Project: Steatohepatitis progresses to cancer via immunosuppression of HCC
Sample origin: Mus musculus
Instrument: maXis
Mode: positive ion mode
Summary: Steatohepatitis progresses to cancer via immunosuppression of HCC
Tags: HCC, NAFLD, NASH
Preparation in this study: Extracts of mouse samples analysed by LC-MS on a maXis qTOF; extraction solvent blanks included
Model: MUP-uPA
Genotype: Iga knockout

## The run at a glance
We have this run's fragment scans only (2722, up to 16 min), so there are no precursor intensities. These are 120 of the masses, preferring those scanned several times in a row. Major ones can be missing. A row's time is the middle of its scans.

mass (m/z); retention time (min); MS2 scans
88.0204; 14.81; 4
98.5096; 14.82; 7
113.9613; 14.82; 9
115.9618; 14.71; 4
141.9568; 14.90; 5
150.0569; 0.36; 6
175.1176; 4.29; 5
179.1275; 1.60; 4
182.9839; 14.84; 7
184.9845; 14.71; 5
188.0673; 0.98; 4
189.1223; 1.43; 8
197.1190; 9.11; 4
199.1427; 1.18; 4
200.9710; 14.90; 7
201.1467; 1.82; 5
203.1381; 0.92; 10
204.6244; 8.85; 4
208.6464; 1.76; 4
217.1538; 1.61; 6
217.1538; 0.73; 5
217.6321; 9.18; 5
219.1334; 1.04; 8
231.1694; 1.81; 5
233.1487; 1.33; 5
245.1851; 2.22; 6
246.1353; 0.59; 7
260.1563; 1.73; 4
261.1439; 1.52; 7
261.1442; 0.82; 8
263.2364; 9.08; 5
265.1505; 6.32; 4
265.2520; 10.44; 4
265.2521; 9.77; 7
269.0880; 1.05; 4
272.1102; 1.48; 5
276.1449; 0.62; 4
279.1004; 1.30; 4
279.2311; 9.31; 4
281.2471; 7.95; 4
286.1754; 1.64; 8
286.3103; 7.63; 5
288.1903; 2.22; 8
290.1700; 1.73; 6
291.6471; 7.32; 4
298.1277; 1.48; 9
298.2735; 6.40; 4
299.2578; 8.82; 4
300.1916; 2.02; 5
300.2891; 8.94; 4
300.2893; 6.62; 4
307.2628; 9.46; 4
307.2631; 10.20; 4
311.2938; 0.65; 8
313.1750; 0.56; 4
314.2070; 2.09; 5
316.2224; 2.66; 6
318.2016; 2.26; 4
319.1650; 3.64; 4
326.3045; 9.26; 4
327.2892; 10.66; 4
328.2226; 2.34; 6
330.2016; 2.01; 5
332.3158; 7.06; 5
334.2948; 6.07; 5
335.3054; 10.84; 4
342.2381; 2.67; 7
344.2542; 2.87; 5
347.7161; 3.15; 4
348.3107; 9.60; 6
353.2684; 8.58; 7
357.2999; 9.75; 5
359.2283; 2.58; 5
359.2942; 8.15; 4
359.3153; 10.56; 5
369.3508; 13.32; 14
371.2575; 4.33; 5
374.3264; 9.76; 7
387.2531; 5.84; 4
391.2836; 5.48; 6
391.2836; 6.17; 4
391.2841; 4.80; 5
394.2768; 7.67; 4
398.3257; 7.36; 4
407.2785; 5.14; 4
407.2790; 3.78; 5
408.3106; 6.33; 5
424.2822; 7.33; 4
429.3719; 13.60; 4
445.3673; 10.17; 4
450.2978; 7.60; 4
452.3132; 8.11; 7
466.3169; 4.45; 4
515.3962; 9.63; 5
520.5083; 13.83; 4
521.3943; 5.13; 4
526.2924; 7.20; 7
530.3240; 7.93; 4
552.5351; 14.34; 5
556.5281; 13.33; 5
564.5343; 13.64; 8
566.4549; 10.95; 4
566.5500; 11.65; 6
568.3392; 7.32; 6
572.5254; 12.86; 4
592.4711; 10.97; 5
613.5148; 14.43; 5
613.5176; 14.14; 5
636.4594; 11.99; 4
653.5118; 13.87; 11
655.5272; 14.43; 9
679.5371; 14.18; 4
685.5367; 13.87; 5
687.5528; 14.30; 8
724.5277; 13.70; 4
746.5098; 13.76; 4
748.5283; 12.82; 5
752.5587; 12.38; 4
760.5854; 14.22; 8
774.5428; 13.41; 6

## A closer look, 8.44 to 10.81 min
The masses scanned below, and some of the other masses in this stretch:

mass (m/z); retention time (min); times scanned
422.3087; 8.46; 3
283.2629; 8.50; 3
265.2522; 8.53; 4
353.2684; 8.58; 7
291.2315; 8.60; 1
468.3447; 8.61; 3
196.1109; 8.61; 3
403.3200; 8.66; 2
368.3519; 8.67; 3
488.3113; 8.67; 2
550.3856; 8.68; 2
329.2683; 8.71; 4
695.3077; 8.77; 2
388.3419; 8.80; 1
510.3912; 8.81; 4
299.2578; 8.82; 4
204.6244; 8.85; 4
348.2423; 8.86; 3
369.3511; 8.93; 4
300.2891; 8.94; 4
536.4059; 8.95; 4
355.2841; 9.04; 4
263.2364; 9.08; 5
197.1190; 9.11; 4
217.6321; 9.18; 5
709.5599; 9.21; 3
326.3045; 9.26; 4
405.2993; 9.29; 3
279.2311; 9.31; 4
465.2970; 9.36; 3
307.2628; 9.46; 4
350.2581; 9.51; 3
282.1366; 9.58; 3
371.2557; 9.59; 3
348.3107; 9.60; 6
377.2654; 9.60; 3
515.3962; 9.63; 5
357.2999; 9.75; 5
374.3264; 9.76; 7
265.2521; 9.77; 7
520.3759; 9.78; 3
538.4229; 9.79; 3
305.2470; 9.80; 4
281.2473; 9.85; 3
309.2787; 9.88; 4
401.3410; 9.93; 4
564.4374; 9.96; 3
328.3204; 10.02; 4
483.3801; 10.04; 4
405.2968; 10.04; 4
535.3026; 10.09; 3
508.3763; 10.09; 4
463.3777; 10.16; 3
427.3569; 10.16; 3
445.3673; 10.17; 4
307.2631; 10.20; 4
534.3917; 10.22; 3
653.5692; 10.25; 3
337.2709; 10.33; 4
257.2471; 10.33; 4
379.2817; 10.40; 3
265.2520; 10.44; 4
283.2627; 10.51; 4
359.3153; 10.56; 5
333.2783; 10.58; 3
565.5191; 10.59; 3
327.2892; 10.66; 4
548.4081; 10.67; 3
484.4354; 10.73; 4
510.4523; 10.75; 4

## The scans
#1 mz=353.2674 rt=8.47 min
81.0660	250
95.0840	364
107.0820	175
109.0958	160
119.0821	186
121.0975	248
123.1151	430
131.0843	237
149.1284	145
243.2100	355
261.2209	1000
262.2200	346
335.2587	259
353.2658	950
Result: A weak lead: MG 18:3, C21H36O4, [M+H]+. Much of the strong signal is not assigned to this ion.

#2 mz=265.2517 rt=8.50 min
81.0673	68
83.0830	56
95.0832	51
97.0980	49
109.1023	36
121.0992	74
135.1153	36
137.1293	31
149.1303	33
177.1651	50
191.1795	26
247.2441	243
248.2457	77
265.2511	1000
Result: Ion formula C18H33O+; adduct and structure open.

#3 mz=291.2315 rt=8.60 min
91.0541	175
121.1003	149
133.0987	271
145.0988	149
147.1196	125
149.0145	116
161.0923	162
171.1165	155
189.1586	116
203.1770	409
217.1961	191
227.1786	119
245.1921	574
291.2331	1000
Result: Small ions: 121.1003 C9H13+, 91.0541 C7H7+. Commonly read as 91.0541 (benzyl or tropylium), though other structures fit. No formula scored well. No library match.

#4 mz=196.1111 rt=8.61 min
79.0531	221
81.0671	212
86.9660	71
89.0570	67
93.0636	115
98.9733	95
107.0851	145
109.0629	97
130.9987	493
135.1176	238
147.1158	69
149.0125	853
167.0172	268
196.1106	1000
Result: Tentative composition C14H14N+. Possibly formed in the source. Much of the strong signal is not assigned to this ion.

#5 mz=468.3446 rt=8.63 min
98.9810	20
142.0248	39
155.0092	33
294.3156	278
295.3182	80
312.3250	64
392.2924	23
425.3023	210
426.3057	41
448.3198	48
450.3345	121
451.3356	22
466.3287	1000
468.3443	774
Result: Ion formula C23H51NO6P+; adduct and structure open.

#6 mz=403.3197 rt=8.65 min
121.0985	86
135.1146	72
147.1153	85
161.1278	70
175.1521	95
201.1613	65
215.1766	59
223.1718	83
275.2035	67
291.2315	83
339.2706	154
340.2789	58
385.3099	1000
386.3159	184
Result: Ion formula C26H43O3+; adduct and structure open. A better scan would help confirm this. Estimated probability 0.97.
Annotated peaks: 385.3099 C26H41O2+ (H2O lost) | 291.2315 C19H31O2+ | 147.1153 C11H15+

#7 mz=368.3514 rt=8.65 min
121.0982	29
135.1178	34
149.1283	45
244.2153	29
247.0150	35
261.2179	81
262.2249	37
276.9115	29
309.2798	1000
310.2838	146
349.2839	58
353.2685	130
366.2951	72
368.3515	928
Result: Tentative composition C23H46NO2+.

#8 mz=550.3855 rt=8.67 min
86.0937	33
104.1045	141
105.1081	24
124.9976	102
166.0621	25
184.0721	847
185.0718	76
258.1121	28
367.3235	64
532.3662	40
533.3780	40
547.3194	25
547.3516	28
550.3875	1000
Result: A weak lead: LPC 20:1, C28H56NO7P, [M+H]+. A better scan would help confirm this. Estimated probability 0.54.
Annotated peaks: 550.3875 C28H57NO7P+ precursor | 184.0721 C5H15NO4P+

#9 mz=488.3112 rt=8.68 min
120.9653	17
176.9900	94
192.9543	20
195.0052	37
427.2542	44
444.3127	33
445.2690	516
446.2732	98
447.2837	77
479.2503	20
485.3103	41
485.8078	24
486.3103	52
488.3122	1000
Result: A weak lead: LPE O-18:1, C23H48NO6P, [M+Na]+. A better scan would help confirm this. Estimated probability 0.60.
Annotated peaks: 488.3122 C23H48NNaO6P+ precursor | 445.2690 C21H43NaO6P+ (C2H5N lost)

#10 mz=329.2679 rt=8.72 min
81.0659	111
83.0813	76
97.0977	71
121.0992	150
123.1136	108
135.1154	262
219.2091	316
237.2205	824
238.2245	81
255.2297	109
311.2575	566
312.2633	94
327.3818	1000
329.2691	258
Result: Ion formula C19H37O4+; adduct and structure open. A better scan would help confirm this. Estimated probability 0.96.
Annotated peaks: 329.2691 C19H37O4+ precursor | 311.2575 C19H35O3+ (H2O lost) | 255.2297 C16H31O2+ (C3H6O2 lost) | 237.2205 C16H29O+ (C3H8O3 lost) | 219.2091 C16H27+ | 135.1154 C10H15+

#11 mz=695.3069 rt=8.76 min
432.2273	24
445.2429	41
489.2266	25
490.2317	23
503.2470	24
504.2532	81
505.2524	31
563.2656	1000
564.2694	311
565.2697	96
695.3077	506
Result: [M+H]+ of C39H42N4O8; a weak lead is C=Cc1c(C)c2cc3[nH]c(cc4nc(cc5nc(cc1[nH]2)C(C)=C5CCC(=O)OC1OC(CO)C(O)C1O)C(CCC(=O)O)=C4C)c(C)c3C=C or something close to it. Estimated probability 0.51.
Annotated peaks: 695.3077 C39H43N4O8+ precursor | 563.2656 C34H35N4O4+ | 504.2532 C34H34NO3+ | 445.2429 C23H33N4O5+
Candidates for C39H42N4O8 [M+H]+, with the chance of each: C=Cc1c(C)c2cc3[nH]c(cc4nc(cc5nc(cc1[nH]2)C(C)=C5CCC(=O)OC1OC(CO)C(O)C1O)C(CCC(=O)O)=C4C)c(C)c3C=C (0.41) | C=CC1=C(C)C2=CC3=NC(=CC4=NC(=CC5=NC(=CC1=N2)C(C)=C5CC)C(C)=C4CCC(=O)O)C(CCC(=O)OC1OCC(O)C(O)C1O)=C3C (in silico) (0.03) | something else (0.56)

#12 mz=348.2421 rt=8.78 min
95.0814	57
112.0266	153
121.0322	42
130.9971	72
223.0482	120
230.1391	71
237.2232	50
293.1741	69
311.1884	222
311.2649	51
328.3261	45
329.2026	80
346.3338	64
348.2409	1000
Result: No formula scored well. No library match.

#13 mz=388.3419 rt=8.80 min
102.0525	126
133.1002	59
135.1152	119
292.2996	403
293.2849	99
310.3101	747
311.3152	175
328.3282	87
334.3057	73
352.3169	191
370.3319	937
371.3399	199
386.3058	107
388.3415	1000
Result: C22H46NO4+; most likely C22H45NO4 as [M+H]+. No structure assigned. A better scan would help confirm this. Estimated probability 0.76.
Annotated peaks: 388.3415 C22H46NO4+ precursor | 370.3319 C22H44NO3+ (H2O lost) | 310.3101 C20H40NO+ (C2H6O3 lost) | 292.2996 C20H38N+ | 133.1002 C10H13+

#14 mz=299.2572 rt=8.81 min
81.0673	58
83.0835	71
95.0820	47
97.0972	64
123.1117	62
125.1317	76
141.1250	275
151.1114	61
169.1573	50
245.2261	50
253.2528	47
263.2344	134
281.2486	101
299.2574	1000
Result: Ion formula C18H35O3+; adduct and structure open. A better scan would help confirm this.

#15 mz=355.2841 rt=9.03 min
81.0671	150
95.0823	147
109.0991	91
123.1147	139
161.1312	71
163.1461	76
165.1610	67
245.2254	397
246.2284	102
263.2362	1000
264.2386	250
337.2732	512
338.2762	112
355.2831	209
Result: MG 18:2, C21H38O4, [M+H]+ (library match). Class: monoacylglycerol.
Annotated peaks: 355.2831 C21H39O4+ precursor | 337.2732 C21H37O3+ (H2O lost) | 263.2362 C18H31O+ (C3H8O3 lost) | 245.2254 C18H29+ | 161.1312 C12H17+

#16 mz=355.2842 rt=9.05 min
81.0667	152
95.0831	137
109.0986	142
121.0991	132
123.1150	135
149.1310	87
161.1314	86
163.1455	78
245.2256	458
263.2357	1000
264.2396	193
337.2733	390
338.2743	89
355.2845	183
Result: Lipid MG 18:2 (C21H38O4, [M+H]+), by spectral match. Belongs to monoacylglycerol.
Annotated peaks: 355.2845 C21H39O4+ precursor | 337.2733 C21H37O3+ (H2O lost) | 263.2357 C18H31O+ (C3H8O3 lost) | 245.2256 C18H29+ | 161.1314 C12H17+ | 149.1310 C11H17+

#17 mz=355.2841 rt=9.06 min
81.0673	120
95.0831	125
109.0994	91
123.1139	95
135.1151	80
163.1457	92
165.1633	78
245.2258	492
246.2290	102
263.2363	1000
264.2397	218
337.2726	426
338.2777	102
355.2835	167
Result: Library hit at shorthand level: MG 18:2 | C21H38O4 | [M+H]+. Compound class: monoacylglycerol.
Annotated peaks: 355.2835 C21H39O4+ precursor | 337.2726 C21H37O3+ (H2O lost) | 263.2363 C18H31O+ (C3H8O3 lost) | 245.2258 C18H29+ | 165.1633 C12H21+

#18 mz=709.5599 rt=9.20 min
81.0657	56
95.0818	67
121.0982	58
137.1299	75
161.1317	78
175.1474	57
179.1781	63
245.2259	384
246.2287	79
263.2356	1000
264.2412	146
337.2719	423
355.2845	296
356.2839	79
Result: Ion formula C42H77O8+; adduct and structure open. Estimated probability 1.00.
Annotated peaks: 355.2845 C21H39O4+ | 337.2719 C21H37O3+ | 263.2356 C18H31O+ | 245.2259 C18H29+ | 179.1781 C13H23+ | 175.1474 C13H19+ | 161.1317 C12H17+

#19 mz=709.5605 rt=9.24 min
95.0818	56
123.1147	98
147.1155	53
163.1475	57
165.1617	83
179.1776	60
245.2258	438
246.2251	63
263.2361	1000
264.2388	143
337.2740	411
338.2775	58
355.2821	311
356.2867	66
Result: Ion formula C42H77O8+; adduct and structure open. Estimated probability 1.00.
Annotated peaks: 355.2821 C21H39O4+ | 337.2740 C21H37O3+ | 263.2361 C18H31O+ | 245.2258 C18H29+ | 163.1475 C12H19+ | 147.1155 C11H15+

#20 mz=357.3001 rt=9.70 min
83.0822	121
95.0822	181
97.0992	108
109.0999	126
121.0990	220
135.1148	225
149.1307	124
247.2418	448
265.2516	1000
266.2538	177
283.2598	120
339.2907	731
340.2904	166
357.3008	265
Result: C21H40O4, seen as [M+H]+: MG 18:1. Belongs to monoacylglycerol.
Annotated peaks: 357.3008 C21H41O4+ precursor | 265.2516 C18H33O+ (C3H8O3 lost) | 247.2418 C18H31+ | 109.0999 C8H13+

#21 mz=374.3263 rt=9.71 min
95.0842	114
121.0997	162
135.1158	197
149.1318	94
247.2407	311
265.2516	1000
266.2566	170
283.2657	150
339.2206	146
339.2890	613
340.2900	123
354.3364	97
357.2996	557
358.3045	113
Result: Appears at about the same time as scan 20, and the two masses fit one molecule, C21H40O4, as [M+H]+ there and [M+NH4]+ here. Lipid MG 18:1 (C21H40O4, [M+NH4]+); chains and positions are not fixed. Estimated probability 0.91.
Annotated peaks: 357.2996 C21H41O4+ (NH3 lost) | 339.2890 C21H39O3+ (H2O + NH3 lost) | 265.2516 C18H33O+ | 247.2407 C18H31+ | 149.1318 C11H17+ | 135.1158 C10H15+ | 121.0997 C9H13+ | 95.0842 C7H11+

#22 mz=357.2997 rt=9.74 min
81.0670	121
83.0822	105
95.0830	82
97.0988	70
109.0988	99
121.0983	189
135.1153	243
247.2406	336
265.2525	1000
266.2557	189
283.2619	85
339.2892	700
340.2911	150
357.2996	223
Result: C21H40O4, seen as [M+H]+: MG 18:1. Class: monoacylglycerol.
Annotated peaks: 357.2996 C21H41O4+ precursor | 339.2892 C21H39O3+ (H2O lost) | 283.2619 C18H35O2+ (C3H6O2 lost) | 265.2525 C18H33O+ (C3H8O3 lost) | 247.2406 C18H31+

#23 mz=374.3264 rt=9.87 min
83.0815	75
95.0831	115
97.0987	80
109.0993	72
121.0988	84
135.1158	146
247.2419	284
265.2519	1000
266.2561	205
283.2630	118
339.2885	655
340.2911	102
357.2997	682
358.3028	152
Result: Elutes with scan 20, and the two masses fit one molecule, C21H40O4, as [M+H]+ there and [M+NH4]+ here. Lipid MG 18:1 (C21H40O4, [M+NH4]+); chains and positions are not fixed. Estimated probability 0.93.
Annotated peaks: 357.2997 C21H41O4+ (NH3 lost) | 339.2885 C21H39O3+ (H2O + NH3 lost) | 283.2630 C18H35O2+ (C3H9NO2 lost) | 265.2519 C18H33O+ | 247.2419 C18H31+ | 135.1158 C10H15+

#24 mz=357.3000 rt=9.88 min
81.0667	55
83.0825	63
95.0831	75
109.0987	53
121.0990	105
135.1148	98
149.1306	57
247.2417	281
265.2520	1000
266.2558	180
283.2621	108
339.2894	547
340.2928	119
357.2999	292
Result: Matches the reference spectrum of MG 18:1: C21H40O4, ion [M+H]+. Double-bond position and branching are not determined. Compound class: monoacylglycerol.
Annotated peaks: 357.2999 C21H41O4+ precursor | 339.2894 C21H39O3+ (H2O lost) | 283.2621 C18H35O2+ (C3H6O2 lost) | 265.2520 C18H33O+ (C3H8O3 lost) | 247.2417 C18H31+

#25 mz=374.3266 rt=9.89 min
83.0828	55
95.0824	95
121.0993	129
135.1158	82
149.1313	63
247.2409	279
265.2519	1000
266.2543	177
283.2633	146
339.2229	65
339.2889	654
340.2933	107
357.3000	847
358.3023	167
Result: Comes out with scan 20, and together they fit one molecule, C21H40O4, as [M+H]+ there and [M+NH4]+ here. Lipid MG 18:1 (C21H40O4, [M+NH4]+); chains and positions are not fixed. Estimated probability 0.93.
Annotated peaks: 357.3000 C21H41O4+ (NH3 lost) | 339.2889 C21H39O3+ (H2O + NH3 lost) | 283.2633 C18H35O2+ (C3H9NO2 lost) | 265.2519 C18H33O+ | 247.2409 C18H31+ | 149.1313 C11H17+ | 135.1158 C10H15+

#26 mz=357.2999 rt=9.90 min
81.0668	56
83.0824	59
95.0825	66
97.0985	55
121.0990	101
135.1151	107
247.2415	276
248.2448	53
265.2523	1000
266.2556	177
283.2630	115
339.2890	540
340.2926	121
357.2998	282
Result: MG 18:1, C21H40O4, [M+H]+ (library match). Belongs to monoacylglycerol.
Annotated peaks: 357.2998 C21H41O4+ precursor | 339.2890 C21H39O3+ (H2O lost) | 283.2630 C18H35O2+ (C3H6O2 lost) | 265.2523 C18H33O+ (C3H8O3 lost) | 247.2415 C18H31+

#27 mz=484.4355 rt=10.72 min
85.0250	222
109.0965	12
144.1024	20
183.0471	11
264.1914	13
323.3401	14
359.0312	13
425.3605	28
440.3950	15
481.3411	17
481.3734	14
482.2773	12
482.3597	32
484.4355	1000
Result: Tentative composition C29H58NO4+.

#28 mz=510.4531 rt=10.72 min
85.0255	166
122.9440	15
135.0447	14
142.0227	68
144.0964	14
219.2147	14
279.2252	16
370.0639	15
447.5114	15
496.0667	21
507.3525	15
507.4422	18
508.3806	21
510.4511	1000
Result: Tentative composition C31H60NO4+. A better scan would help confirm this.

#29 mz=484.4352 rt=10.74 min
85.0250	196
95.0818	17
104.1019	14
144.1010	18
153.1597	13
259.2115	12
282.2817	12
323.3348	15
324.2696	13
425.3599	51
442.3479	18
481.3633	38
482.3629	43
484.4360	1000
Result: Tentative composition C29H58NO4+.

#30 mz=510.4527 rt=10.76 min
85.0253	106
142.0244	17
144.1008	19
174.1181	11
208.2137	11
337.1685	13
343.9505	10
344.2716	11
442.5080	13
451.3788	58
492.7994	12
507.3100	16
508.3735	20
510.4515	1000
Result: Tentative composition C31H60NO4+. A better scan would help confirm this.

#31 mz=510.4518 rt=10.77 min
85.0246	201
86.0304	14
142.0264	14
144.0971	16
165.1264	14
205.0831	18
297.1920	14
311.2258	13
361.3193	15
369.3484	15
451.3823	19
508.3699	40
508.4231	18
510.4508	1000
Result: Tentative composition C31H60NO4+.

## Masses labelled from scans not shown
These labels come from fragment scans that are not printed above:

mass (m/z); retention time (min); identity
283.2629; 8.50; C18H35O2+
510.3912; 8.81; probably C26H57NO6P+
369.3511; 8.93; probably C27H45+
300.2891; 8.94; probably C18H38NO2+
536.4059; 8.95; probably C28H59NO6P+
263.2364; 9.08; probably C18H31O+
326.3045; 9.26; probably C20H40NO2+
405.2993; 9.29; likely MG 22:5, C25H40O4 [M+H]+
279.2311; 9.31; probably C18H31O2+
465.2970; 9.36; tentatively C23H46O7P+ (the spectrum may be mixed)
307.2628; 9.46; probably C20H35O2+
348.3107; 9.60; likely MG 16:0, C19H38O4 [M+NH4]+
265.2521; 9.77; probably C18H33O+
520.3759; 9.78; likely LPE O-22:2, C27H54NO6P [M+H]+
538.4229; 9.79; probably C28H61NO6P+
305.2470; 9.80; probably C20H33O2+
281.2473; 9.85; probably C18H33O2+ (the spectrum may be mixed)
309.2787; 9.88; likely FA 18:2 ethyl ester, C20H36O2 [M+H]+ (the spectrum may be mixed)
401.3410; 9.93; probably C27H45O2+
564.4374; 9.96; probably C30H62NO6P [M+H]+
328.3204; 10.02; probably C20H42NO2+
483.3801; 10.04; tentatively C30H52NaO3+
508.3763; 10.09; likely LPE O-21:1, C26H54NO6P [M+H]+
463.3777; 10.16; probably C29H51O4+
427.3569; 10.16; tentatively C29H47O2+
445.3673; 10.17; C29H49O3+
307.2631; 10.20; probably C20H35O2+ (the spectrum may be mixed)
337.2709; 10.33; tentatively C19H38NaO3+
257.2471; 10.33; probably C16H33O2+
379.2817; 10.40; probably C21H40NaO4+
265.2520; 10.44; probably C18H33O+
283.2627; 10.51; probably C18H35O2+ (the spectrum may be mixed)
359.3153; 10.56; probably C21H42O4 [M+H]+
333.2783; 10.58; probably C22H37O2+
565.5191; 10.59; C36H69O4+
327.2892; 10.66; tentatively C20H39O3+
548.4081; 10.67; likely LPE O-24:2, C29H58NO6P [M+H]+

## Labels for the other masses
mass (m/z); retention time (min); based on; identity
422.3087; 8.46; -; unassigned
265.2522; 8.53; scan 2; probably C18H33O+
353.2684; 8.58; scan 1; tentatively MG 18:3, C21H36O4 [M+H]+ (the spectrum may be mixed)
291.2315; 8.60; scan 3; unassigned
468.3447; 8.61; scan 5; probably C23H51NO6P+
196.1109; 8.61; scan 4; tentatively C14H14N+ (the spectrum may be mixed)
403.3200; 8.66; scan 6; probably C26H43O3+
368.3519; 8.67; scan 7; tentatively C23H46NO2+
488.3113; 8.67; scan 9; tentatively LPE O-18:1, C23H48NO6P [M+Na]+
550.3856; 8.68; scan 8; tentatively LPC 20:1, C28H56NO7P [M+H]+
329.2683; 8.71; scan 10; probably C19H37O4+
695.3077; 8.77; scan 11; tentatively C=Cc1c(C)c2cc3[nH]c(cc4nc(cc5nc(cc1[nH]2)C(C)=C5CCC(=O)OC1OC(CO)C(O)C1O)C(CCC(=O)O)=C4C)c(C)c3C=C or an isomer, C39H42N4O8 [M+H]+
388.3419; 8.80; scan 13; probably C22H45NO4 [M+H]+
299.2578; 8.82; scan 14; probably C18H35O3+
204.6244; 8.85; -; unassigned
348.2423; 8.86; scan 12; unassigned
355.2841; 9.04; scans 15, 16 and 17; putatively MG 18:2, C21H38O4 [M+H]+
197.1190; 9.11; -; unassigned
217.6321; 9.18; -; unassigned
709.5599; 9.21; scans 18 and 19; C42H77O8+
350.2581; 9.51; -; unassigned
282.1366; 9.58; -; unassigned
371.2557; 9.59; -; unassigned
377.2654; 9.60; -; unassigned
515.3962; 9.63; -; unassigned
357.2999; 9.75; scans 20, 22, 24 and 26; putatively MG 18:1, C21H40O4 [M+H]+
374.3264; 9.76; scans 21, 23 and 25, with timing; probably [M+NH4]+ of the molecule that gives 357.2999 (putatively MG 18:1)
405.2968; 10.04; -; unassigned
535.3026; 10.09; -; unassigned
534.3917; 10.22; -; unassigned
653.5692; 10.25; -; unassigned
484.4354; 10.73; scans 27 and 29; tentatively C29H58NO4+
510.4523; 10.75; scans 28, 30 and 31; tentatively C31H60NO4+

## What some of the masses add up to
- At 9.75 min, 2 masses probably come from one molecule, putatively MG 18:1 (C21H40O4): 357.2999 [M+H]+ and 374.3264 [M+NH4]+.